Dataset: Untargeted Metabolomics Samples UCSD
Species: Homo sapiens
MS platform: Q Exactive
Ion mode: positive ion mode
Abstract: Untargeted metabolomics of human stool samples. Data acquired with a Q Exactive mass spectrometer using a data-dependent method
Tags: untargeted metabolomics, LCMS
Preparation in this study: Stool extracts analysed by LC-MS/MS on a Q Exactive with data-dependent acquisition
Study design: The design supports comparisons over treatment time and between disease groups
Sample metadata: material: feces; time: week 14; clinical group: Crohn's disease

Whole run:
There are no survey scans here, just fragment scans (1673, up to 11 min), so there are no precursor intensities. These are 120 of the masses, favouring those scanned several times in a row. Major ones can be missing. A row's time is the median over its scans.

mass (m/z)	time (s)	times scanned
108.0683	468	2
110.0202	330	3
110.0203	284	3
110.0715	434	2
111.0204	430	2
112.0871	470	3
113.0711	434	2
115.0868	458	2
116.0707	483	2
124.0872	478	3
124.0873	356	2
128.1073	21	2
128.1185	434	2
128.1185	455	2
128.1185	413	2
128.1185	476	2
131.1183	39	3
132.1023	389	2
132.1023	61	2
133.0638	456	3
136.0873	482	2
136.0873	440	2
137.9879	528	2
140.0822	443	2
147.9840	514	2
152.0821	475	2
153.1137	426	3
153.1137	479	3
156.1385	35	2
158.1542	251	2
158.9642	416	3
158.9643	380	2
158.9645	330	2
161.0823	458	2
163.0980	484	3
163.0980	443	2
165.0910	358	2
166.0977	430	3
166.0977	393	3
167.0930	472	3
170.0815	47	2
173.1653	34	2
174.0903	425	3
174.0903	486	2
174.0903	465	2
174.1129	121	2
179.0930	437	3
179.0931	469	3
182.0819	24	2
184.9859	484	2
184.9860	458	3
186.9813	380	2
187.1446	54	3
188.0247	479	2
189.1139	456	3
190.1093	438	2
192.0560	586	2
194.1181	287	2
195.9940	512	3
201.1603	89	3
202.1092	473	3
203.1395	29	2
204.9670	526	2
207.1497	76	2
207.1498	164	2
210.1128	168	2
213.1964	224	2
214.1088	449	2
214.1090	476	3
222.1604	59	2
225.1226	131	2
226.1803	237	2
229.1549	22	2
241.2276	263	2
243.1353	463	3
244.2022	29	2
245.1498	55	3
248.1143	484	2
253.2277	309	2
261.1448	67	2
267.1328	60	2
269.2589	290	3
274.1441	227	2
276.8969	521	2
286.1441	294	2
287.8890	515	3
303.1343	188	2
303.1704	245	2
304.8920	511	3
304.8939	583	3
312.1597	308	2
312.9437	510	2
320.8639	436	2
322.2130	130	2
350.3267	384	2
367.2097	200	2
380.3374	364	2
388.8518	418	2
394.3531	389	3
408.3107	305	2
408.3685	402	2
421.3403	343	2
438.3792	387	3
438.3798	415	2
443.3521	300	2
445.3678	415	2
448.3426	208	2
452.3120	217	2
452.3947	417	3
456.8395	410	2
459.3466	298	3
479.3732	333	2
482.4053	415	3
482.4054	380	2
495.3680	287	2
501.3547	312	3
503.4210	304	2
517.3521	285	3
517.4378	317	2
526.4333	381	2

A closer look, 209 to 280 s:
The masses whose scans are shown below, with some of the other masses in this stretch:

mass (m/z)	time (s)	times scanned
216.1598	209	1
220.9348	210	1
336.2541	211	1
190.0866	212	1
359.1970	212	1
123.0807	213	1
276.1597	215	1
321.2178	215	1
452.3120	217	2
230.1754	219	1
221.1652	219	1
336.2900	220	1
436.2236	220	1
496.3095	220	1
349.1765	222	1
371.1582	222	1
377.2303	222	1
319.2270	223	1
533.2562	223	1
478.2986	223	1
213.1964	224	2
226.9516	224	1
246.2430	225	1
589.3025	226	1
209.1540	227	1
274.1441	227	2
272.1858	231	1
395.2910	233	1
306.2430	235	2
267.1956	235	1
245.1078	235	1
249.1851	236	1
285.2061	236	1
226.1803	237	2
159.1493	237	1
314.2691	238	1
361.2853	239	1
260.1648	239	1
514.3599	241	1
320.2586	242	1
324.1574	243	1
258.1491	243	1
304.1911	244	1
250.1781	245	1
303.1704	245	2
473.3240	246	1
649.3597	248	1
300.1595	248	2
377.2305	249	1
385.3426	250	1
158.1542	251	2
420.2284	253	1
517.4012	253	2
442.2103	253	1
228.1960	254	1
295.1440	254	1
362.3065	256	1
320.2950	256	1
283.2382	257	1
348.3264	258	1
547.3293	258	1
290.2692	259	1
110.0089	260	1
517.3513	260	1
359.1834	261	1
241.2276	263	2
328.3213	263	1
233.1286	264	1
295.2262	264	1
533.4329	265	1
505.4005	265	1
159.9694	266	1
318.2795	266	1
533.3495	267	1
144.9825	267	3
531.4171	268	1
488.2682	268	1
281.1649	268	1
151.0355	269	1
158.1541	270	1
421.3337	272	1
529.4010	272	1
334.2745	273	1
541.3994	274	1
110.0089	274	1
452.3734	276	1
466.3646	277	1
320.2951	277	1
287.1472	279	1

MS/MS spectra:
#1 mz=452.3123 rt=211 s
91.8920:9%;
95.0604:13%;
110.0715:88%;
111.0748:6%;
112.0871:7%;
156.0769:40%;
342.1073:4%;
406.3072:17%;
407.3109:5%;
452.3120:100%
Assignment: Level 3: related to FA 18:2 amide of histidine, with +H2O2 (+34.0055 Da). That gives C24H41N3O5 ([M+H]+). Suggests two hydroxyls across a double bond. The formula is firmer than the structure.
Assigned peaks:
452.3120 C24H42N3O5+ (precursor)
406.3072 C23H40N3O3+ (loss of CH2O2)
156.0769 C6H10N3O2+
112.0871 C5H10N3+
110.0715 C5H8N3+
95.0604 C5H7N2+

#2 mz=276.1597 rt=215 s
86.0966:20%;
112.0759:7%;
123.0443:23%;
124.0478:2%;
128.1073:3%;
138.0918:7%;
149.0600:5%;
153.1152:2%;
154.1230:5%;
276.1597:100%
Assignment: Level 3: related to the [M+H]+ ion of Piperanine, O=C(C=CCCc1ccc2c(c1)OCO2)N1CCCCC1, with -C (-12.0000 Da). Likely C16H21NO3, observed as [M+H]+. Treat the relationship as a lead only.
Assigned peaks:
276.1597 C16H22NO3+ (precursor)
154.1230 C9H16NO+
149.0600 C9H9O2+
138.0918 C8H12NO+
128.1073 C7H14NO+
123.0443 C7H7O2+
112.0759 C6H10NO+
86.0966 C5H12N+

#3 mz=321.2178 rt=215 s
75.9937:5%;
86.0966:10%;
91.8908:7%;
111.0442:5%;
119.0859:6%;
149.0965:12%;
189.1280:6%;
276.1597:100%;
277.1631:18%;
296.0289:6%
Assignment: Tentative composition C18H29N2O3+. Confidence 0.60.
Assigned peaks:
276.1597 C16H22NO3+ (loss of C2H7N)
189.1280 C13H17O+
149.0965 C10H13O+
119.0859 C9H11+
111.0442 C6H7O2+
86.0966 C5H12N+

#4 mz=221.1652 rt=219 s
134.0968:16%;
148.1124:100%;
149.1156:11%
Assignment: Likely formula C13H20N2O ([M+H]+, ion C13H21N2O+). Confidence 0.74.
Assigned peaks:
148.1124 C10H14N+ (loss of C3H7NO)
134.0968 C9H12N+ (loss of C4H9NO)

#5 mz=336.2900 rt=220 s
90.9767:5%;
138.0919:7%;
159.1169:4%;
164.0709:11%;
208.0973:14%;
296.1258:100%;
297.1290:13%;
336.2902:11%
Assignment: Tentative composition C21H38NO2+. Some main peaks are unassigned, so the spectrum may be mixed.

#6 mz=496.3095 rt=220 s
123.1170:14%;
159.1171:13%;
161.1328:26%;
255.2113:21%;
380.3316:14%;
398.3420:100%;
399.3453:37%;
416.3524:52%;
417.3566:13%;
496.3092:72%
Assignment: Likely formula C27H45NO5S ([M+H]+, ion C27H46NO5S+). Confidence 0.95. Likely class: Steroids and steroid derivatives.
Assigned peaks:
496.3092 C27H46NO5S+ (precursor)
416.3524 C27H46NO2+ (loss of SO3)
398.3420 C27H44NO+ (loss of H2O4S)
255.2113 C19H27+
161.1328 C12H17+
159.1171 C12H15+
123.1170 C9H15+
Structure candidates for C27H45NO5S [M+H]+, most likely first:
CC1CCC2(NC1)OC1CC3C4CCC5CC(OS(=O)(=O)O)CCC5(C)C4CCC3(C)C1C2C (in silico) 19%
something else 81%

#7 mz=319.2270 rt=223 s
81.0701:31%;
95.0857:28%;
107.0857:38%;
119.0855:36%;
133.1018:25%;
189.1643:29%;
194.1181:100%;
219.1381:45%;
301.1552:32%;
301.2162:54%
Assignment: Composition C20H31O3+; not identified further. Confidence 0.99.
Assigned peaks:
301.2162 C20H29O2+ (loss of H2O)
219.1381 C14H19O2+
189.1643 C14H21+
133.1018 C10H13+
119.0855 C9H11+
107.0857 C8H11+
95.0857 C7H11+
81.0701 C6H9+

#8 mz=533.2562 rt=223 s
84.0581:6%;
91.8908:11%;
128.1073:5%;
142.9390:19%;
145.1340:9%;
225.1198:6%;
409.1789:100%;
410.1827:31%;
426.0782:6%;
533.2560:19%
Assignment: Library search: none. No formula scored well. Low-mass fragments fit 145.1340 C7H17N2O+, 128.1073 C7H14NO+.

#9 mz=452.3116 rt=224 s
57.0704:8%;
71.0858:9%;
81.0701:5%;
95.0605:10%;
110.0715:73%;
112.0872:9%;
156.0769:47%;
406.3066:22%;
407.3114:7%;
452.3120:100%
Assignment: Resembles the [M+H]+ spectrum of *NC(Cc1ncc[nH]1)C(=O)O with * = one 18:2 acyl chain (m/z 418.3064); the precursor differs by +H2O2. So [M+H]+ of C24H41N3O5. The link is tentative.
Assigned peaks:
452.3120 C24H42N3O5+ (precursor)
406.3066 C23H40N3O3+ (loss of CH2O2)
156.0769 C6H10N3O2+
112.0872 C5H10N3+
110.0715 C5H8N3+
95.0605 C5H7N2+
81.0701 C6H9+

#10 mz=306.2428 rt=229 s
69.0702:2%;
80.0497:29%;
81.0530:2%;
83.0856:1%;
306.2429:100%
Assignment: Composition C19H32NO2+; not identified further. Confidence 1.00.
Assigned peaks:
306.2429 C19H32NO2+ (precursor)
83.0856 C6H11+
80.0497 C5H6N+
69.0702 C5H9+

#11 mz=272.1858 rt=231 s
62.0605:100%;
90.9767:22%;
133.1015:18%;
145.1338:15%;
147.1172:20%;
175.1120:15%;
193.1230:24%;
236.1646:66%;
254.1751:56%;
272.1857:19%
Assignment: Composition C14H26NO4+; not identified further. Confidence 1.00.
Assigned peaks:
272.1857 C14H26NO4+ (precursor)
254.1751 C14H24NO3+ (loss of H2O)
236.1646 C14H22NO2+ (loss of 2 H2O)
193.1230 C12H17O2+
175.1120 C12H15O+
147.1172 C11H15+
133.1015 C10H13+
62.0605 C2H8NO+

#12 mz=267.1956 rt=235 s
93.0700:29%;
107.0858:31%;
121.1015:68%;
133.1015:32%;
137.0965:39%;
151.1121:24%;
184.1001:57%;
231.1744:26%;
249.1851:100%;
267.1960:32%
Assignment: Composition C16H27O3+; not identified further. Confidence 1.00.
Assigned peaks:
267.1960 C16H27O3+ (precursor)
249.1851 C16H25O2+ (loss of H2O)
231.1744 C16H23O+ (loss of 2 H2O)
151.1121 C10H15O+
137.0965 C9H13O+
133.1015 C10H13+
121.1015 C9H13+
107.0858 C8H11+
93.0700 C7H9+

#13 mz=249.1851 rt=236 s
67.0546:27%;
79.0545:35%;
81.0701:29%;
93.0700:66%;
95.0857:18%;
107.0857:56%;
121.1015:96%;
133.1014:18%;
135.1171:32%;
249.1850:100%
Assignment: Composition C16H25O2+; not identified further. Confidence 1.00.
Assigned peaks:
249.1850 C16H25O2+ (precursor)
135.1171 C10H15+
133.1014 C10H13+
121.1015 C9H13+
107.0857 C8H11+
95.0857 C7H11+
93.0700 C7H9+
81.0701 C6H9+
79.0545 C6H7+
67.0546 C5H7+

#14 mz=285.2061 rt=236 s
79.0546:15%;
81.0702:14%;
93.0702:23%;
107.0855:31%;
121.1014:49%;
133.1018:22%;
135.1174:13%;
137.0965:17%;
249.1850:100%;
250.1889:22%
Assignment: Composition C16H29O4+; not identified further. Confidence 1.00.
Assigned peaks:
249.1850 C16H25O2+ (loss of 2 H2O)
137.0965 C9H13O+
135.1174 C10H15+
133.1018 C10H13+
121.1014 C9H13+
107.0855 C8H11+
93.0702 C7H9+
81.0702 C6H9+
79.0546 C6H7+

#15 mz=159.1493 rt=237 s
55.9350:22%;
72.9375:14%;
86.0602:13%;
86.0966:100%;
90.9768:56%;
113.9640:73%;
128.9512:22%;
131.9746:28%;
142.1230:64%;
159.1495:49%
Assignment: Likely formula C8H18N2O ([M+H]+, ion C8H19N2O+).

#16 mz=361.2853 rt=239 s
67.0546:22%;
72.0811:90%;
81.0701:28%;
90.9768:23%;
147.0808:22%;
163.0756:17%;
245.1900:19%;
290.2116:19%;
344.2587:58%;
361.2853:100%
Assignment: Composition C22H37N2O2+; not identified further. Confidence 0.92.
Assigned peaks:
361.2853 C22H37N2O2+ (precursor)
344.2587 C22H34NO2+ (loss of NH3)
290.2116 C18H28NO2+ (loss of C4H9N)
245.1900 C17H25O+
163.0756 C10H11O2+
147.0808 C10H11O+
81.0701 C6H9+
72.0811 C4H10N+
67.0546 C5H7+

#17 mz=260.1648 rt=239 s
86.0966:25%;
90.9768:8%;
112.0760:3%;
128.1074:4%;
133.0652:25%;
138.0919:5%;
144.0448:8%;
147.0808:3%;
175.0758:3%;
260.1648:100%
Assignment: Composition C16H22NO2+; not identified further. Possibly formed in the source. Confidence 1.00.
Assigned peaks:
260.1648 C16H22NO2+ (precursor)
175.0758 C11H11O2+ (loss of C5H11N)
147.0808 C10H11O+
144.0448 C9H6NO+
138.0919 C8H12NO+
133.0652 C9H9O+
128.1074 C7H14NO+
112.0760 C6H10NO+
86.0966 C5H12N+

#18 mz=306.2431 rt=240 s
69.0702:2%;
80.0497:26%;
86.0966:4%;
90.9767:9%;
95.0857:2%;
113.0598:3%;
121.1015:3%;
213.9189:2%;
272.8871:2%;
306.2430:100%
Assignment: Composition C19H32NO2+; not identified further. Confidence 0.96.
Assigned peaks:
306.2430 C19H32NO2+ (precursor)
121.1015 C9H13+
113.0598 C6H9O2+
95.0857 C7H11+
86.0966 C5H12N+
80.0497 C5H6N+
69.0702 C5H9+

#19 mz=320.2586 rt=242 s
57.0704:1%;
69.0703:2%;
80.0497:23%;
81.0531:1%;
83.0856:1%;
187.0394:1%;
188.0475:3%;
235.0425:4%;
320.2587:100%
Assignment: Likely formula C20H34NO2 ([M]+, ion C20H34NO2+). Confidence 0.77.
Assigned peaks:
320.2587 C20H34NO2+ (precursor)
83.0856 C6H11+
80.0497 C5H6N+
69.0703 C5H9+
57.0704 C4H9+
Structure candidates for C20H34NO2 [M]+, most likely first:
15-pyridin-1-ium-1-ylpentadecanoic acid, O=C(O)CCCCCCCCCCCCCC[n+]1ccccc1 48%
something else 52%

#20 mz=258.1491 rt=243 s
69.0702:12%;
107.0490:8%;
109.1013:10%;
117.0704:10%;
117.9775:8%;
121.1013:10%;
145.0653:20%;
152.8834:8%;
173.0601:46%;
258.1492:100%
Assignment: Tentative composition C16H20NO2+. Confidence 0.86.
Assigned peaks:
258.1492 C16H20NO2+ (precursor)
173.0601 C11H9O2+ (loss of C5H11N)
145.0653 C10H9O+
121.1013 C9H13+
117.0704 C9H9+
109.1013 C8H13+
107.0490 C7H7O+
69.0702 C5H9+

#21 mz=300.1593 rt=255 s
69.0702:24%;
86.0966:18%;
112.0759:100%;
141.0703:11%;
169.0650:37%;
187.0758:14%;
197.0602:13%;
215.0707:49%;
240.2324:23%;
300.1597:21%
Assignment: [M+H]+ of C18H21NO3; best candidate, uncertain: O=C(C=CC=CC=Cc1ccc(O)c(O)c1)N1CCCCC1. Confidence 0.55.
Assigned peaks:
300.1597 C18H22NO3+ (precursor)
215.0707 C13H11O3+ (loss of C5H11N)
197.0602 C13H9O2+
187.0758 C12H11O2+
169.0650 C12H9O+
141.0703 C11H9+
112.0759 C6H10NO+
86.0966 C5H12N+
69.0702 C5H9+
Structure candidates for C18H21NO3 [M+H]+, most likely first:
O=C(C=CC=CC=Cc1ccc(O)c(O)c1)N1CCCCC1 55%
something else 45%

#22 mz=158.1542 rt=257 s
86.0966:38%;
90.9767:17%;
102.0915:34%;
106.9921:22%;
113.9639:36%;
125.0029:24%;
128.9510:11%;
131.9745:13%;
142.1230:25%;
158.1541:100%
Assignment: Likely formula C9H19NO ([M+H]+, ion C9H20NO+).

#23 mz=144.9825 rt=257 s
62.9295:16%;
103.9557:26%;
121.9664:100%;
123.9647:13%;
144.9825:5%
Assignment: Likely inorganic or metal-containing ion. Confidence 0.80.

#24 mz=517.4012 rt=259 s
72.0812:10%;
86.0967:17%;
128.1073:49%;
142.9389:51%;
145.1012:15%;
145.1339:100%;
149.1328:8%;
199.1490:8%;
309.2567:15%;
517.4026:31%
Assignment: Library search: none. No formula scored well. Low-mass fragments fit 149.1328 C11H17+, 145.1339 C7H17N2O+, 145.1012 C11H13+, 128.1073 C7H14NO+, 86.0967 C5H12N+, 72.0812 C4H10N+. Commonly read as 86.0967 (leucine or isoleucine immonium), though other structures fit.

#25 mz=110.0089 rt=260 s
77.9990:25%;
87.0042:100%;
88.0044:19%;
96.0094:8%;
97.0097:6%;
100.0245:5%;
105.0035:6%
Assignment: Probably not a sample metabolite as such: magnesium adduct ion, MgC3H4NO2+. Confidence 0.94.

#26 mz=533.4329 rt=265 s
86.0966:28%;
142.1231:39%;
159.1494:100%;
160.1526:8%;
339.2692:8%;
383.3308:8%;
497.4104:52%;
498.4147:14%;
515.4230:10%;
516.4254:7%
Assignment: Likely formula C32H56N2O4 ([M+H]+, ion C32H57N2O4+). Confidence 0.87. Likely class: Steroids and steroid derivatives.
Assigned peaks:
515.4230 C32H55N2O3+ (loss of H2O)
497.4104 C32H53N2O2+ (loss of 2 H2O)
383.3308 C27H43O+
159.1494 C8H19N2O+
142.1231 C8H16NO+
86.0966 C5H12N+
Structure candidates for C32H56N2O4 [M+H]+, most likely first:
CCC(=O)NCCCCCNC(=O)CCC(C)C1CCC2C3CCC4CC(O)CCC4(C)C3CC(O)C12C (in silico) 18%
something else 82%

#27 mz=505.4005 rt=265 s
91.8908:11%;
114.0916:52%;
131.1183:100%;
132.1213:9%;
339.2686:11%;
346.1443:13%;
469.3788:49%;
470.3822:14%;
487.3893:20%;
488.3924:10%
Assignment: Likely formula C30H52N2O4 ([M+H]+, ion C30H53N2O4+). Confidence 0.87. Likely class: Steroids and steroid derivatives.
Assigned peaks:
487.3893 C30H51N2O3+ (loss of H2O)
469.3788 C30H49N2O2+ (loss of 2 H2O)
131.1183 C6H15N2O+
114.0916 C6H12NO+
Structure candidates for C30H52N2O4 [M+H]+, most likely first:
CC(=O)NCCCCNC(=O)CCC(C)C1CCC2C3CCC4CC(O)CCC4(C)C3CC(O)C12C (in silico) 17%
CC(=O)NCCCCNC(=O)CCC(C)C1CCC2C3CC(O)C4CC(O)CCC4(C)C3CCC12C (in silico) 3%
something else 80%

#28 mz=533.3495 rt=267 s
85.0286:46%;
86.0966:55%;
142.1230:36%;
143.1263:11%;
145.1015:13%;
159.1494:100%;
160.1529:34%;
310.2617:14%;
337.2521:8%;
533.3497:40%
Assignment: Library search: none. No formula scored well. Low-mass fragments fit 159.1494 C8H19N2O+, 145.1015 C11H13+, 142.1230 C8H16NO+, 86.0966 C5H12N+, 85.0286 C4H5O2+. Commonly read as 86.0966 (leucine or isoleucine immonium), though other structures fit.

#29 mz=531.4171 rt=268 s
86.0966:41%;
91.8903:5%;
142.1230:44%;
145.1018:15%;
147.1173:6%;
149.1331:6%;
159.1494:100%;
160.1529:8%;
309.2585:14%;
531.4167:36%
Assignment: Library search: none. Ranked ion formulas (unconfirmed): C32H55N2O4+, score 0.48. Low-mass fragments fit 159.1494 C8H19N2O+, 149.1331 C11H17+, 147.1173 C11H15+, 145.1018 C11H13+, 142.1230 C8H16NO+, 86.0966 C5H12N+. Commonly read as 86.0966 (leucine or isoleucine immonium), though other structures fit.

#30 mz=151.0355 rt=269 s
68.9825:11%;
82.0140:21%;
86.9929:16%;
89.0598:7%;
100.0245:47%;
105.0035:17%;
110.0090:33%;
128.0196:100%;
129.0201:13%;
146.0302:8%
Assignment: Probably not a sample metabolite as such: magnesium adduct ion, MgC5H7N2O2+. Confidence 0.79.

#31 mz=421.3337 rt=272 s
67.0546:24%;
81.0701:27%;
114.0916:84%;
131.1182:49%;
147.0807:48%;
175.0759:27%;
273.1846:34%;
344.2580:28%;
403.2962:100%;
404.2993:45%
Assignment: Tentative composition C26H45O4+. This scan alone may not settle the call. Some main peaks are unassigned, so the spectrum may be mixed.

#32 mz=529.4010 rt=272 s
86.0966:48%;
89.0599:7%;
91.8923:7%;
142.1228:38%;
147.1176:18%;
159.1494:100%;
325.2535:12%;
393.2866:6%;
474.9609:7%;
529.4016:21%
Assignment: Tentative composition C32H53N2O4+. Confidence 0.59.
Assigned peaks:
529.4016 C32H53N2O4+ (precursor)
325.2535 C23H33O+
159.1494 C8H19N2O+
147.1176 C11H15+
142.1228 C8H16NO+
86.0966 C5H12N+

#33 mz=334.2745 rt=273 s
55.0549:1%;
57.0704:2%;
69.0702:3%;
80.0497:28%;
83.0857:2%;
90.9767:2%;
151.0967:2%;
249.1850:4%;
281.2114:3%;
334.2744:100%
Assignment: Likely formula C21H36NO2 ([M]+, ion C21H36NO2+). Confidence 0.80.
Assigned peaks:
334.2744 C21H36NO2+ (precursor)
249.1850 C16H25O2+ (loss of C5H11N)
83.0857 C6H11+
80.0497 C5H6N+
69.0702 C5H9+
57.0704 C4H9+
55.0549 C4H7+
Structure candidates for C21H36NO2 [M]+, most likely first:
16-pyridin-1-ium-1-ylhexadecanoic acid, O=C(O)CCCCCCCCCCCCCCC[n+]1ccccc1 31%
something else 69%

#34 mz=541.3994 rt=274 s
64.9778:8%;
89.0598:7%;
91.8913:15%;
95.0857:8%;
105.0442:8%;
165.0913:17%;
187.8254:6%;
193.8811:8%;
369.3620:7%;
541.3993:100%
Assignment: Composition C31H54N2NaO4+; not identified further. Another ion of the same compound would help confirm this.

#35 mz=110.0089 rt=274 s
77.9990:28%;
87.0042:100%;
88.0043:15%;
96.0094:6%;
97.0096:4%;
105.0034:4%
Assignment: Probably not a sample metabolite as such: magnesium adduct ion, MgC3H4NO2+. Confidence 0.94.

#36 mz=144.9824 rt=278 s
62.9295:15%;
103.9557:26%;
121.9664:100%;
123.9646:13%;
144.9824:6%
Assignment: Likely inorganic or metal-containing ion. Confidence 0.80.

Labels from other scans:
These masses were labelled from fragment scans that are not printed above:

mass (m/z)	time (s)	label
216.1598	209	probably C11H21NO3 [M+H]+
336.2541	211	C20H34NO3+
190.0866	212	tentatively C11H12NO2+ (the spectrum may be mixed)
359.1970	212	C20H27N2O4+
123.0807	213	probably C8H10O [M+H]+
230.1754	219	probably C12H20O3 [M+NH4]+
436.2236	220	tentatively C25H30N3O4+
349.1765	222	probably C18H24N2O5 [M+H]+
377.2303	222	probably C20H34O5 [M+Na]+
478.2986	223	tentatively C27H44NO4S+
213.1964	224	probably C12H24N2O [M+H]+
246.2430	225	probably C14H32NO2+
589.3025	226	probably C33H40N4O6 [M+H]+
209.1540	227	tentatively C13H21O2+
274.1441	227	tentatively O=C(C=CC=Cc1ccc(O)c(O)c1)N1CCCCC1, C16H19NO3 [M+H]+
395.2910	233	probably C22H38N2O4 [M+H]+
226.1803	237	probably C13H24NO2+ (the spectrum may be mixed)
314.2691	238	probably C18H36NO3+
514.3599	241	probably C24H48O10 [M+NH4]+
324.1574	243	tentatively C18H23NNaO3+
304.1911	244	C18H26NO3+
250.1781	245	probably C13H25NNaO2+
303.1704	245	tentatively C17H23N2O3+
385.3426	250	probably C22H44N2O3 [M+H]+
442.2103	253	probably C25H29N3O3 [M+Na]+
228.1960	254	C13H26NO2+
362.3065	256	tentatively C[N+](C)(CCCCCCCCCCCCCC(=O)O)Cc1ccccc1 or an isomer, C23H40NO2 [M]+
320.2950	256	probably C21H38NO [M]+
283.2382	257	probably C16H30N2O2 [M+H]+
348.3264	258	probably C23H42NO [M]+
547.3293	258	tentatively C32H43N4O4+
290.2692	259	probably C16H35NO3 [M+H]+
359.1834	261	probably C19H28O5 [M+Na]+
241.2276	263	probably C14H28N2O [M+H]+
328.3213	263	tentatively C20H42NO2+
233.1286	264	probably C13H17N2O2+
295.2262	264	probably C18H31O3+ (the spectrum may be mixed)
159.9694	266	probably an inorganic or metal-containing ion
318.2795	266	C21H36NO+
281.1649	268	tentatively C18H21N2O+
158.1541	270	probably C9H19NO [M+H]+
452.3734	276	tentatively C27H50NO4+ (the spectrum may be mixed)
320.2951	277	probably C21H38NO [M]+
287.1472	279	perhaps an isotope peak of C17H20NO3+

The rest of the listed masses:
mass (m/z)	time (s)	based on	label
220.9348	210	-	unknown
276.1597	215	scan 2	probably C16H21NO3 [M+H]+
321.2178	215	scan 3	tentatively C18H29N2O3+
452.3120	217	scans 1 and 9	probably C24H41N3O5 [M+H]+
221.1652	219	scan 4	probably C13H20N2O [M+H]+
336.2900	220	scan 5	tentatively C21H38NO2+ (the spectrum may be mixed)
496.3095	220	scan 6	probably C27H45NO5S [M+H]+
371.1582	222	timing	probably [M+Na]+ of the molecule that gives 349.1765 (C18H24N2O5)
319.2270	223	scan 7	C20H31O3+
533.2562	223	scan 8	unknown
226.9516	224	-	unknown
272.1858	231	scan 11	C14H26NO4+
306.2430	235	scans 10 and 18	C19H32NO2+
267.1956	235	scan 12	C16H27O3+
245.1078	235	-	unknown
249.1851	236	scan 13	C16H25O2+
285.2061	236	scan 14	C16H29O4+
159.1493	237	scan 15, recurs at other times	probably C8H18N2O [M+H]+ (perhaps background, or a peak's tail)
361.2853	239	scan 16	C22H37N2O2+
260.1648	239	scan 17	C16H22NO2+
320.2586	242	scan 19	probably C20H34NO2 [M]+
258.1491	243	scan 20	tentatively C16H20NO2+
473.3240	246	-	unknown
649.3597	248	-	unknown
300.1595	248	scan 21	tentatively O=C(C=CC=CC=Cc1ccc(O)c(O)c1)N1CCCCC1, C18H21NO3 [M+H]+
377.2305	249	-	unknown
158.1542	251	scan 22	probably C9H19NO [M+H]+
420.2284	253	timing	probably [M+H]+ of the molecule that gives 442.2103 (C25H29N3O3)
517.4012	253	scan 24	unknown
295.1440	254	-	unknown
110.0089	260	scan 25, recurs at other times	probably a magnesium adduct ion (perhaps background, or a peak's tail)
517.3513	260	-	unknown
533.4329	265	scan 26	probably C32H56N2O4 [M+H]+
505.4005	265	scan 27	probably C30H52N2O4 [M+H]+
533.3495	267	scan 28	unknown
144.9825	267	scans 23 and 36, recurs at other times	probably an inorganic or metal-containing ion (perhaps background, or a peak's tail)
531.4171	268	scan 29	unknown
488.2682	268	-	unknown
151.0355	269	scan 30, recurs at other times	probably a magnesium adduct ion (perhaps background, or a peak's tail)
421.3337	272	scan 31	tentatively C26H45O4+ (the spectrum may be mixed)
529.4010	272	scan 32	tentatively C32H53N2O4+
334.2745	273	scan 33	probably C21H36NO2 [M]+
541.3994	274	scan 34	probably C31H54N2NaO4+
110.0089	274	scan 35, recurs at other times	probably a magnesium adduct ion (perhaps background, or a peak's tail)
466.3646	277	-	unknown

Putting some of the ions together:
- At 222 s, 2 masses probably come from one molecule, C18H24N2O5: 349.1765 [M+H]+ and 371.1582 [M+Na]+.
- At 253 s, 2 masses probably come from one molecule, C25H29N3O3: 442.2103 [M+Na]+ and 420.2284 [M+H]+.